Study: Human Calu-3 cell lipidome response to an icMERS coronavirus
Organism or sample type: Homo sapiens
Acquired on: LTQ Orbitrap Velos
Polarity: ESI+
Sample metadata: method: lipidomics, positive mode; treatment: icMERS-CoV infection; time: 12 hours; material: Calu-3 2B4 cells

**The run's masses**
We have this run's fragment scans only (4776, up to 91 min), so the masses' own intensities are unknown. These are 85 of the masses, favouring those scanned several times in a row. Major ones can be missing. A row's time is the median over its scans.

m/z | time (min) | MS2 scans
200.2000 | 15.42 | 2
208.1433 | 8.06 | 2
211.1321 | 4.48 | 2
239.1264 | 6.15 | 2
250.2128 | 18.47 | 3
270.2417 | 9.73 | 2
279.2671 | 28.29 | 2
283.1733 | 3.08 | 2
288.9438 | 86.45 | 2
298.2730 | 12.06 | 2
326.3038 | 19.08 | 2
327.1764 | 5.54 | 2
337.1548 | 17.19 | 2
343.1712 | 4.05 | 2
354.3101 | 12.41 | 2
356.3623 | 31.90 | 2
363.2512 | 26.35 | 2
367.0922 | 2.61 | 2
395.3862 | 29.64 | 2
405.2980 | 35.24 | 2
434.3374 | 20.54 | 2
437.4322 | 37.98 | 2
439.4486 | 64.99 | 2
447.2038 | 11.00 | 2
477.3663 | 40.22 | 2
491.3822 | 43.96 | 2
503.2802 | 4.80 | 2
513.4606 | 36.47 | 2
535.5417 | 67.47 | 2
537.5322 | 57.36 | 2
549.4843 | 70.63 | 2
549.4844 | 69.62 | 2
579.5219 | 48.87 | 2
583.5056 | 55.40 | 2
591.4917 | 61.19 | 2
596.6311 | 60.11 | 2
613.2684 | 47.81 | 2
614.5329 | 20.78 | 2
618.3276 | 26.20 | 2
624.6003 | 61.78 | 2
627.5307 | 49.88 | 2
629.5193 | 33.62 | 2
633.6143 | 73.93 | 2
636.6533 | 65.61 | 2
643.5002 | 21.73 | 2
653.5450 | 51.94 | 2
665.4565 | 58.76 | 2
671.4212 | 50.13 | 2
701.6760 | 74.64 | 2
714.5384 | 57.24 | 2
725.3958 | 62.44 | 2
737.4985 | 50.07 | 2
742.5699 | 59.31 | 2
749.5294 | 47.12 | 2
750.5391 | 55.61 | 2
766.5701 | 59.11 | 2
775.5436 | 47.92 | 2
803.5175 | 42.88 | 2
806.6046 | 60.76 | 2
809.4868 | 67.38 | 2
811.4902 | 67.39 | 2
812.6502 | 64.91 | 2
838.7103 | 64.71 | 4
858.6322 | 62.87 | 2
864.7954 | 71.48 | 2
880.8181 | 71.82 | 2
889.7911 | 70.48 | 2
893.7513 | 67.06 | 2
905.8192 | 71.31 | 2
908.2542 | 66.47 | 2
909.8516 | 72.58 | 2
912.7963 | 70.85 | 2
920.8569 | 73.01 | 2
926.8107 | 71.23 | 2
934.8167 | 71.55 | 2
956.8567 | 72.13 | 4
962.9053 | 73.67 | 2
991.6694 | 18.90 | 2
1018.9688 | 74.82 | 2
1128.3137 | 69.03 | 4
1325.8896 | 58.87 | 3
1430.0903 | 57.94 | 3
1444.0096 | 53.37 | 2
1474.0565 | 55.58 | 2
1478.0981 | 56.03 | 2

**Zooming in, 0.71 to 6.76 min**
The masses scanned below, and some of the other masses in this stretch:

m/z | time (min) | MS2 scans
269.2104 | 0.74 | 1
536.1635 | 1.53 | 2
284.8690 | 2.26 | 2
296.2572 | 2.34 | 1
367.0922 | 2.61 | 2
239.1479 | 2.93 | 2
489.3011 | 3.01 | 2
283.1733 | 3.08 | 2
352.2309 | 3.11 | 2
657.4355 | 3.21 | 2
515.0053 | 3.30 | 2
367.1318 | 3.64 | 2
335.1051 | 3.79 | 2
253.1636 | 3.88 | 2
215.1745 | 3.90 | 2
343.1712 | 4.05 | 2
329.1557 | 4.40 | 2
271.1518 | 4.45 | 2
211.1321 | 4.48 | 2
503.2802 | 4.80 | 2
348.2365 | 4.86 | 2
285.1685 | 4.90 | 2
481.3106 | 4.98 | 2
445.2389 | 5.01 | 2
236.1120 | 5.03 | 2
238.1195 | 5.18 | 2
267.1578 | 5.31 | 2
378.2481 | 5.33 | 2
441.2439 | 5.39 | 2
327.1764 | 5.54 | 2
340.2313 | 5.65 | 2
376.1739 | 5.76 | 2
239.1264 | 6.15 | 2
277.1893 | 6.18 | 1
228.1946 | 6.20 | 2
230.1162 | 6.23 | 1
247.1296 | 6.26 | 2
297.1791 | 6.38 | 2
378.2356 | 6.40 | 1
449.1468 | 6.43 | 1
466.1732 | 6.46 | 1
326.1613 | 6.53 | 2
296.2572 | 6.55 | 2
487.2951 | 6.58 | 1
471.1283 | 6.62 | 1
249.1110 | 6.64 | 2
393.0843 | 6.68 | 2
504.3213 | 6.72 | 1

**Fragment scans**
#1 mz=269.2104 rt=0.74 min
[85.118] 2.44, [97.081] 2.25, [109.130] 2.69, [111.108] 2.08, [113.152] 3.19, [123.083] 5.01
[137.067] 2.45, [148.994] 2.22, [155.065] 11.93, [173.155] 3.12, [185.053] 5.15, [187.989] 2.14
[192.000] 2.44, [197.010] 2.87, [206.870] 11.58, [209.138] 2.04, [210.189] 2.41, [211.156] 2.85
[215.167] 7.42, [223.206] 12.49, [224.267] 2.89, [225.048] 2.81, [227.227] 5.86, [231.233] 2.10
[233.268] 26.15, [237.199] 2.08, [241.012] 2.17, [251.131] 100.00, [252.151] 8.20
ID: Tentative composition C16H29O3+. This spectrum alone may not be enough to confirm it. Much of the strong signal is not assigned to this ion.

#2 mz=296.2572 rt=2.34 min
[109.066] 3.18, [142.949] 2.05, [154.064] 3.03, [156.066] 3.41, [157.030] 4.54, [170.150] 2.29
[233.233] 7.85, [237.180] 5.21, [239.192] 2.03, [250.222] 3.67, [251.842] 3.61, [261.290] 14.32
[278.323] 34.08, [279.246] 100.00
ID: Tentative composition C18H34NO2+. Much of the strong signal is not assigned to this ion.

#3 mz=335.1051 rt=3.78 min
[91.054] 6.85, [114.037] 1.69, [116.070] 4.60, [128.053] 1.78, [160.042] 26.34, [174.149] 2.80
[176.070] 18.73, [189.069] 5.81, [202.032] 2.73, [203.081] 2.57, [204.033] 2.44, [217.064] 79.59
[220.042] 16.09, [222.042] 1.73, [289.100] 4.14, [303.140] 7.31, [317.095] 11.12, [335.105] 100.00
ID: Tentative: Penicillin G (C16H18N2O4S, [M+H]+), CC1(C)SC2C(N=C(O)Cc3ccccc3)C(=O)N2C1C(=O)O, or a close isomer. Belongs to Organic acids and derivatives > Carboxylic acids and derivatives.
Assigned peaks: 91.054 = C7H7+ | 114.037 = C5H8NS+ | 116.070 = C5H10NO2+ | 128.053 = C6H10NS+ | 160.042 = C6H10NO2S+ | 176.070 = C10H10NO2+ | 203.081 = C11H11N2O2+ | 217.064 = C8H13N2O3S+ | 220.042 = C11H10NO2S+ | 289.100 = C15H17N2O2S+ (loss of CH2O2) | 317.095 = C16H17N2O3S+ (loss of H2O) | 335.105 = C16H19N2O4S+ precursor

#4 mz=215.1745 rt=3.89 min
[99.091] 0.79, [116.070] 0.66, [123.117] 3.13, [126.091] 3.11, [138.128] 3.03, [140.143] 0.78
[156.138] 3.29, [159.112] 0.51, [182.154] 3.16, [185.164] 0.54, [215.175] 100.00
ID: Composition C11H23N2O2+; not identified further. Likely class: Piperidines.
Assigned peaks: 99.091 = C5H11N2+ | 116.070 = C5H10NO2+ (loss of C6H13N) | 123.117 = C9H15+ (loss of C2H8N2O2) | 126.091 = C7H12NO+ (loss of C4H11NO) | 138.128 = C9H16N+ (loss of C2H7NO2) | 140.143 = C9H18N+ (loss of C2H5NO2) | 156.138 = C9H18NO+ (loss of C2H5NO) | 159.112 = C7H15N2O2+ (loss of C4H8) | 185.164 = C10H21N2O+ (loss of CH2O) | 215.175 = C11H23N2O2+ precursor

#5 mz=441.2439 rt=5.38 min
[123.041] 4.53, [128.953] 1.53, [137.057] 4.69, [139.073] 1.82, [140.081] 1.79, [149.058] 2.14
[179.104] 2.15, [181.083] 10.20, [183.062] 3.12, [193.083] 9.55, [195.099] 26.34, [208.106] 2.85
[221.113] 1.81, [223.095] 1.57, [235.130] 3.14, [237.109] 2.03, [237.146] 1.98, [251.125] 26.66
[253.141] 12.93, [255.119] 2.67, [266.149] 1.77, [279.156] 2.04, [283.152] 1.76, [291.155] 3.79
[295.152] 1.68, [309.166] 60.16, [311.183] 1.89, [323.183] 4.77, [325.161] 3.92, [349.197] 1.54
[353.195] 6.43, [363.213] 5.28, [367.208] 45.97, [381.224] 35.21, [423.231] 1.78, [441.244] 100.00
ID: C21H38NaO8+; most likely C21H38O8 as [M+Na]+. No structure assigned.
Assigned peaks: 123.041 = C5H8NaO2+ | 137.057 = C6H10NaO2+ | 181.083 = C8H14NaO3+ | 183.062 = C7H12NaO4+ | 193.083 = C9H14NaO3+ | 195.099 = C9H16NaO3+ | 235.130 = C12H20NaO3+ | 251.125 = C12H20NaO4+ | 253.141 = C12H22NaO4+ | 255.119 = C11H20NaO5+ | 291.155 = C15H24NaO4+ | 309.166 = C15H26NaO5+ | 323.183 = C16H28NaO5+ | 325.161 = C15H26NaO6+ | 353.195 = C19H29O6+ | 363.213 = C19H32NaO5+ (loss of C2H6O3) | 367.208 = C18H32NaO6+ (loss of C3H6O2) | 381.224 = C19H34NaO6+ (loss of C2H4O2) | 441.244 = C21H38NaO8+ precursor

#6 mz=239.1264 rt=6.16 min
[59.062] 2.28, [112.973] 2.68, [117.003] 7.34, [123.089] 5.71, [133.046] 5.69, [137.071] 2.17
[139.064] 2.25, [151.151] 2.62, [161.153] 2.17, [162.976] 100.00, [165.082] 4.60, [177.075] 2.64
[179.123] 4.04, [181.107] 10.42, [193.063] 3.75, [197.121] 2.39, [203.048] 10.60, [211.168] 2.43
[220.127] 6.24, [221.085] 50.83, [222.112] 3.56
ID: Composition C13H19O4+; not identified further. A better scan would help confirm this. Much of the strong signal is not assigned to this ion.

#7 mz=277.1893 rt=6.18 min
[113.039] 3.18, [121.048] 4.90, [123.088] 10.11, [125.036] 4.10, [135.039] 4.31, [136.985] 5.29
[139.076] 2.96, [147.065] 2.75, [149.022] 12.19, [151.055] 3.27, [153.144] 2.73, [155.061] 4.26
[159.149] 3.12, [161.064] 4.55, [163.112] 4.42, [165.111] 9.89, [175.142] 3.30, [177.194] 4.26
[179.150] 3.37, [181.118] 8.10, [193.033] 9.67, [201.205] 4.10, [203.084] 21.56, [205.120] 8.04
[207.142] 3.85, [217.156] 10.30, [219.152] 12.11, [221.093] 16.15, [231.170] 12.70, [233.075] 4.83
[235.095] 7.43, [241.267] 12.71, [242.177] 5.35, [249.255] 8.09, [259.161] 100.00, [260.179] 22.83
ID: Tentative composition C16H25N2O2+. A better scan would help confirm this. Much of the strong signal is not assigned to this ion.

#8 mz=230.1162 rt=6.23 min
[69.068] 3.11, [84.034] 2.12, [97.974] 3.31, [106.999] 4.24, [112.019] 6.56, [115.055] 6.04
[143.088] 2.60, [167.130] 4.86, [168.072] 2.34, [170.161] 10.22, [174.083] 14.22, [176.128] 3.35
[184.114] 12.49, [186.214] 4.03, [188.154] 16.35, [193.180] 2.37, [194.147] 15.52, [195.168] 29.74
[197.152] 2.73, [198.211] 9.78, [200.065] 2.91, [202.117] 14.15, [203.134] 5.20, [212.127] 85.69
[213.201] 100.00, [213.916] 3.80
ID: Tentative composition C14H16NO2+. Much of the strong signal is not assigned to this ion.

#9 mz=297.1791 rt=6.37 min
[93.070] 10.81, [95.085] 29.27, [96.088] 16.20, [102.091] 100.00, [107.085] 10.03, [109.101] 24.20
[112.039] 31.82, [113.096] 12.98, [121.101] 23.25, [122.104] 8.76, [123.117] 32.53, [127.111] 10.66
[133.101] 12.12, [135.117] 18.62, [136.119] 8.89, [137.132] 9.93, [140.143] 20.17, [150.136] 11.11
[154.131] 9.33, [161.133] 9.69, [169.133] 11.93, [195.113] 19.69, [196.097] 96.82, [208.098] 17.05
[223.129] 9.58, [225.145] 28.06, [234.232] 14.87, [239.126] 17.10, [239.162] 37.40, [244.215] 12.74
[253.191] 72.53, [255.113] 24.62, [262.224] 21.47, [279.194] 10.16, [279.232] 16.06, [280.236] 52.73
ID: Tentative composition C15H25N2O4+. A better scan would help confirm this.
Assigned peaks: 93.070 = C7H9+ | 95.085 = C7H11+ | 102.091 = C5H12NO+ | 107.085 = C8H11+ | 109.101 = C8H13+ | 112.039 = C5H6NO2+ | 113.096 = C7H13O+ | 121.101 = C9H13+ | 123.117 = C9H15+ | 127.111 = C8H15O+ | 133.101 = C10H13+ | 135.117 = C10H15+ | 137.132 = C10H17+ | 140.143 = C9H18N+ | 161.133 = C12H17+ | 169.133 = C9H17N2O+ | 195.113 = C10H15N2O2+ | 196.097 = C10H14NO3+ | 239.126 = C13H19O4+ (loss of C2H6N2) | 253.191 = C14H25N2O2+ (loss of CO2)

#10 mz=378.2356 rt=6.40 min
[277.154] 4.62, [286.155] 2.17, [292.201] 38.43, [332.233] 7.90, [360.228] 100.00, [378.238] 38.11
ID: C20H32N3O4+; most likely C20H31N3O4 as [M+H]+. No structure assigned.
Candidates for C20H31N3O4 [M+H]+, with the chance of each: CC(C)(C)C(=O)Nc1cc(NC(=O)C(C)(C)C)cc(NC(=O)C(C)(C)O)c1 (in silico), p=15% | other, p=85%
Assigned peaks: 277.154 = C15H21N2O3+ | 292.201 = C16H26N3O2+ (loss of C4H6O2) | 332.233 = C19H30N3O2+ (loss of CH2O2) | 360.228 = C20H30N3O3+ (loss of H2O) | 378.238 = C20H32N3O4+ precursor

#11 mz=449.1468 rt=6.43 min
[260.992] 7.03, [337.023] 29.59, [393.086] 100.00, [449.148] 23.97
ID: Tentative composition C19H31O8P2+. A better scan would help confirm this.
Candidates for C19H30O8P2 [M+H]+, with the chance of each: CC(C)(C)c1ccc(OP2(=O)OCC3(COP(=O)(O)OC3)CO2)c(C(C)(C)C)c1, p=32% | other, p=68%
Assigned peaks: 260.992 = C5H11O8P2+ | 337.023 = C11H15O8P2+ | 393.086 = C15H23O8P2+ (loss of C4H8) | 449.148 = C19H31O8P2+ precursor

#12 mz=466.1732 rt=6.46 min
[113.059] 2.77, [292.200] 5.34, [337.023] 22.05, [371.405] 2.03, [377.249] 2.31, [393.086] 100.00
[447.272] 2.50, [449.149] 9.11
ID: Tentative formulas, best first: C28H24N3O4+, score 0.76. Top candidate: [M+H]+ of C28H23N3O4. Assuming C28H24N3O4+: assigned ions: 449.149 C28H21N2O4+, 393.086 C24H13N2O4+.

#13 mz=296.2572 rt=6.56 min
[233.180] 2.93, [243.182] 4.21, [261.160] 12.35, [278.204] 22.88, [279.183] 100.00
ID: Composition C18H34NO2+; not identified further. A better scan would help confirm this. Much of the strong signal is not assigned to this ion.

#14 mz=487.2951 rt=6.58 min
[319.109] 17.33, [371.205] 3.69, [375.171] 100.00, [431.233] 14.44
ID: Tentatively CC(C)(C)c1cc2c(c(C(C)(C)C)c1)OP(=O)(O)Oc1c(cc(C(C)(C)C)cc1C(C)(C)C)C2 (C29H43O4P, [M+H]+). Likely class: Organic phosphoric acids and derivatives.
Candidates for C29H43O4P [M+H]+, with the chance of each: CC(C)(C)c1cc2c(c(C(C)(C)C)c1)OP(=O)(O)Oc1c(cc(C(C)(C)C)cc1C(C)(C)C)C2, p=52% | other, p=48%
Assigned peaks: 319.109 = C17H20O4P+ | 375.171 = C21H28O4P+ | 431.233 = C25H36O4P+ (loss of C4H8)

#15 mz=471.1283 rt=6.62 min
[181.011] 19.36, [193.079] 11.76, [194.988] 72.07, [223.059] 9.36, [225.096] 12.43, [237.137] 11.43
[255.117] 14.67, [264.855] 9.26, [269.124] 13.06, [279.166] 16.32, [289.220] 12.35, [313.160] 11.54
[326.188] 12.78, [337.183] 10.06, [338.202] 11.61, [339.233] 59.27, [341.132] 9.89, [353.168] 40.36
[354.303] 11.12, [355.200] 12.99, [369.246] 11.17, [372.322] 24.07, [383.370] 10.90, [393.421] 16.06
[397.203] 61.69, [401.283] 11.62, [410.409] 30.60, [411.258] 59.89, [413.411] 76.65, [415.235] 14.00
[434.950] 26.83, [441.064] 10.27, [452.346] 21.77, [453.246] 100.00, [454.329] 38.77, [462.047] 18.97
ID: Tentative composition C19H30NaO8P2+. Another ion of the same compound would help confirm this. Much of the strong signal is not assigned to this ion.

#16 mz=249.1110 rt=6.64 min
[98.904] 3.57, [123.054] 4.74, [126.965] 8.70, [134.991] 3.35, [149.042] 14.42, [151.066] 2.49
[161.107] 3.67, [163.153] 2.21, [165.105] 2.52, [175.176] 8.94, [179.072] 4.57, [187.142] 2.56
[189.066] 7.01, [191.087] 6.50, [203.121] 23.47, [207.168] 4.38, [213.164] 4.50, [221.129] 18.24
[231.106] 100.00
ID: Composition C14H17O4+; not identified further. A better scan would help confirm this. Much of the strong signal is not assigned to this ion.

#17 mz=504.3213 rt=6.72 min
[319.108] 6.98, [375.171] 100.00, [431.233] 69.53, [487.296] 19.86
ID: Tentative composition C29H47NO4P+.
Candidates for C29H43O4P [M+NH4]+, with the chance of each: CC(C)(C)c1cc2c(c(C(C)(C)C)c1)OP(=O)(O)Oc1c(cc(C(C)(C)C)cc1C(C)(C)C)C2, p=47% | other, p=53%
Assigned peaks: 319.108 = C17H20O4P+ | 375.171 = C21H28O4P+ | 431.233 = C25H36O4P+ (loss of C4H11N) | 487.296 = C29H44O4P+ (loss of NH3)

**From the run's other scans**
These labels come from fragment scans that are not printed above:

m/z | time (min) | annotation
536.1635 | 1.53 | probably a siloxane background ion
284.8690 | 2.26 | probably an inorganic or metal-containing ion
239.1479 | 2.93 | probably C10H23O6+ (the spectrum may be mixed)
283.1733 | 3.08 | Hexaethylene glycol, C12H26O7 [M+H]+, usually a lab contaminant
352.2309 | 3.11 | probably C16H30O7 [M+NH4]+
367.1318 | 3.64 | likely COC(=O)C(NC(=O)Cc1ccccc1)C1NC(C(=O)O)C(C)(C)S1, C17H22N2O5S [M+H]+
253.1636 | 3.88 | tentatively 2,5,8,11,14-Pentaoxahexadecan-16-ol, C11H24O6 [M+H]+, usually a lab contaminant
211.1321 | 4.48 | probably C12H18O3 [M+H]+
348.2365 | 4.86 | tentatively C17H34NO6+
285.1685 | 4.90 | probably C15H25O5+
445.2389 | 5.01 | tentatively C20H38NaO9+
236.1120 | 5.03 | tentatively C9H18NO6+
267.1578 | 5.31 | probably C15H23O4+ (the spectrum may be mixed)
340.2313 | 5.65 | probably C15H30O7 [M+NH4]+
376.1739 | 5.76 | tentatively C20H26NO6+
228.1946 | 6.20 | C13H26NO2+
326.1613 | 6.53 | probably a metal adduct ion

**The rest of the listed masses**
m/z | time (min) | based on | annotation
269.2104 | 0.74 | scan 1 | tentatively C16H29O3+ (the spectrum may be mixed)
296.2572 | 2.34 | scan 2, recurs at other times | tentatively C18H34NO2+ (the spectrum may be mixed) (perhaps background, or a peak's tail)
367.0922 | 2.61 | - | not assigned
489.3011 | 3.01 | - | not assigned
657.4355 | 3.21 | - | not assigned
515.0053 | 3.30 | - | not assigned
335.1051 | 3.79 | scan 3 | tentatively Penicillin G or an isomer, C16H18N2O4S [M+H]+
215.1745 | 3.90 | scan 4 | C11H23N2O2+
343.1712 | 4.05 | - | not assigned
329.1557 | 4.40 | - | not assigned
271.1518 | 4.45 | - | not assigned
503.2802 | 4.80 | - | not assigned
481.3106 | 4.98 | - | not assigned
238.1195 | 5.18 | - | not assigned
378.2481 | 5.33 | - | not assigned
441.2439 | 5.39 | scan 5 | probably C21H38O8 [M+Na]+
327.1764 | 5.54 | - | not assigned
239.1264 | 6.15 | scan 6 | probably C13H19O4+ (the spectrum may be mixed)
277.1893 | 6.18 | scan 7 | tentatively C16H25N2O2+ (the spectrum may be mixed)
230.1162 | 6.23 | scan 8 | tentatively C14H16NO2+ (the spectrum may be mixed)
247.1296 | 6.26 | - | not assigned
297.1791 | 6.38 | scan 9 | tentatively C15H25N2O4+
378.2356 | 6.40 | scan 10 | probably C20H31N3O4 [M+H]+
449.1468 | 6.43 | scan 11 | tentatively C19H31O8P2+
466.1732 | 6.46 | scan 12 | not assigned
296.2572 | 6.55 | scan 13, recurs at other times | probably C18H34NO2+ (the spectrum may be mixed) (perhaps background, or a peak's tail)
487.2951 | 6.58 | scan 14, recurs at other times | tentatively CC(C)(C)c1cc2c(c(C(C)(C)C)c1)OP(=O)(O)Oc1c(cc(C(C)(C)C)cc1C(C)(C)C)C2, C29H43O4P [M+H]+, usually a lab contaminant (perhaps background, or a peak's tail)
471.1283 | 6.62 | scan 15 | tentatively C19H30NaO8P2+ (the spectrum may be mixed)
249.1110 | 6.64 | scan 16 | probably C14H17O4+ (the spectrum may be mixed)
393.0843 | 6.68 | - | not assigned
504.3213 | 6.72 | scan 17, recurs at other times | tentatively C29H47NO4P+ (perhaps background, or a peak's tail)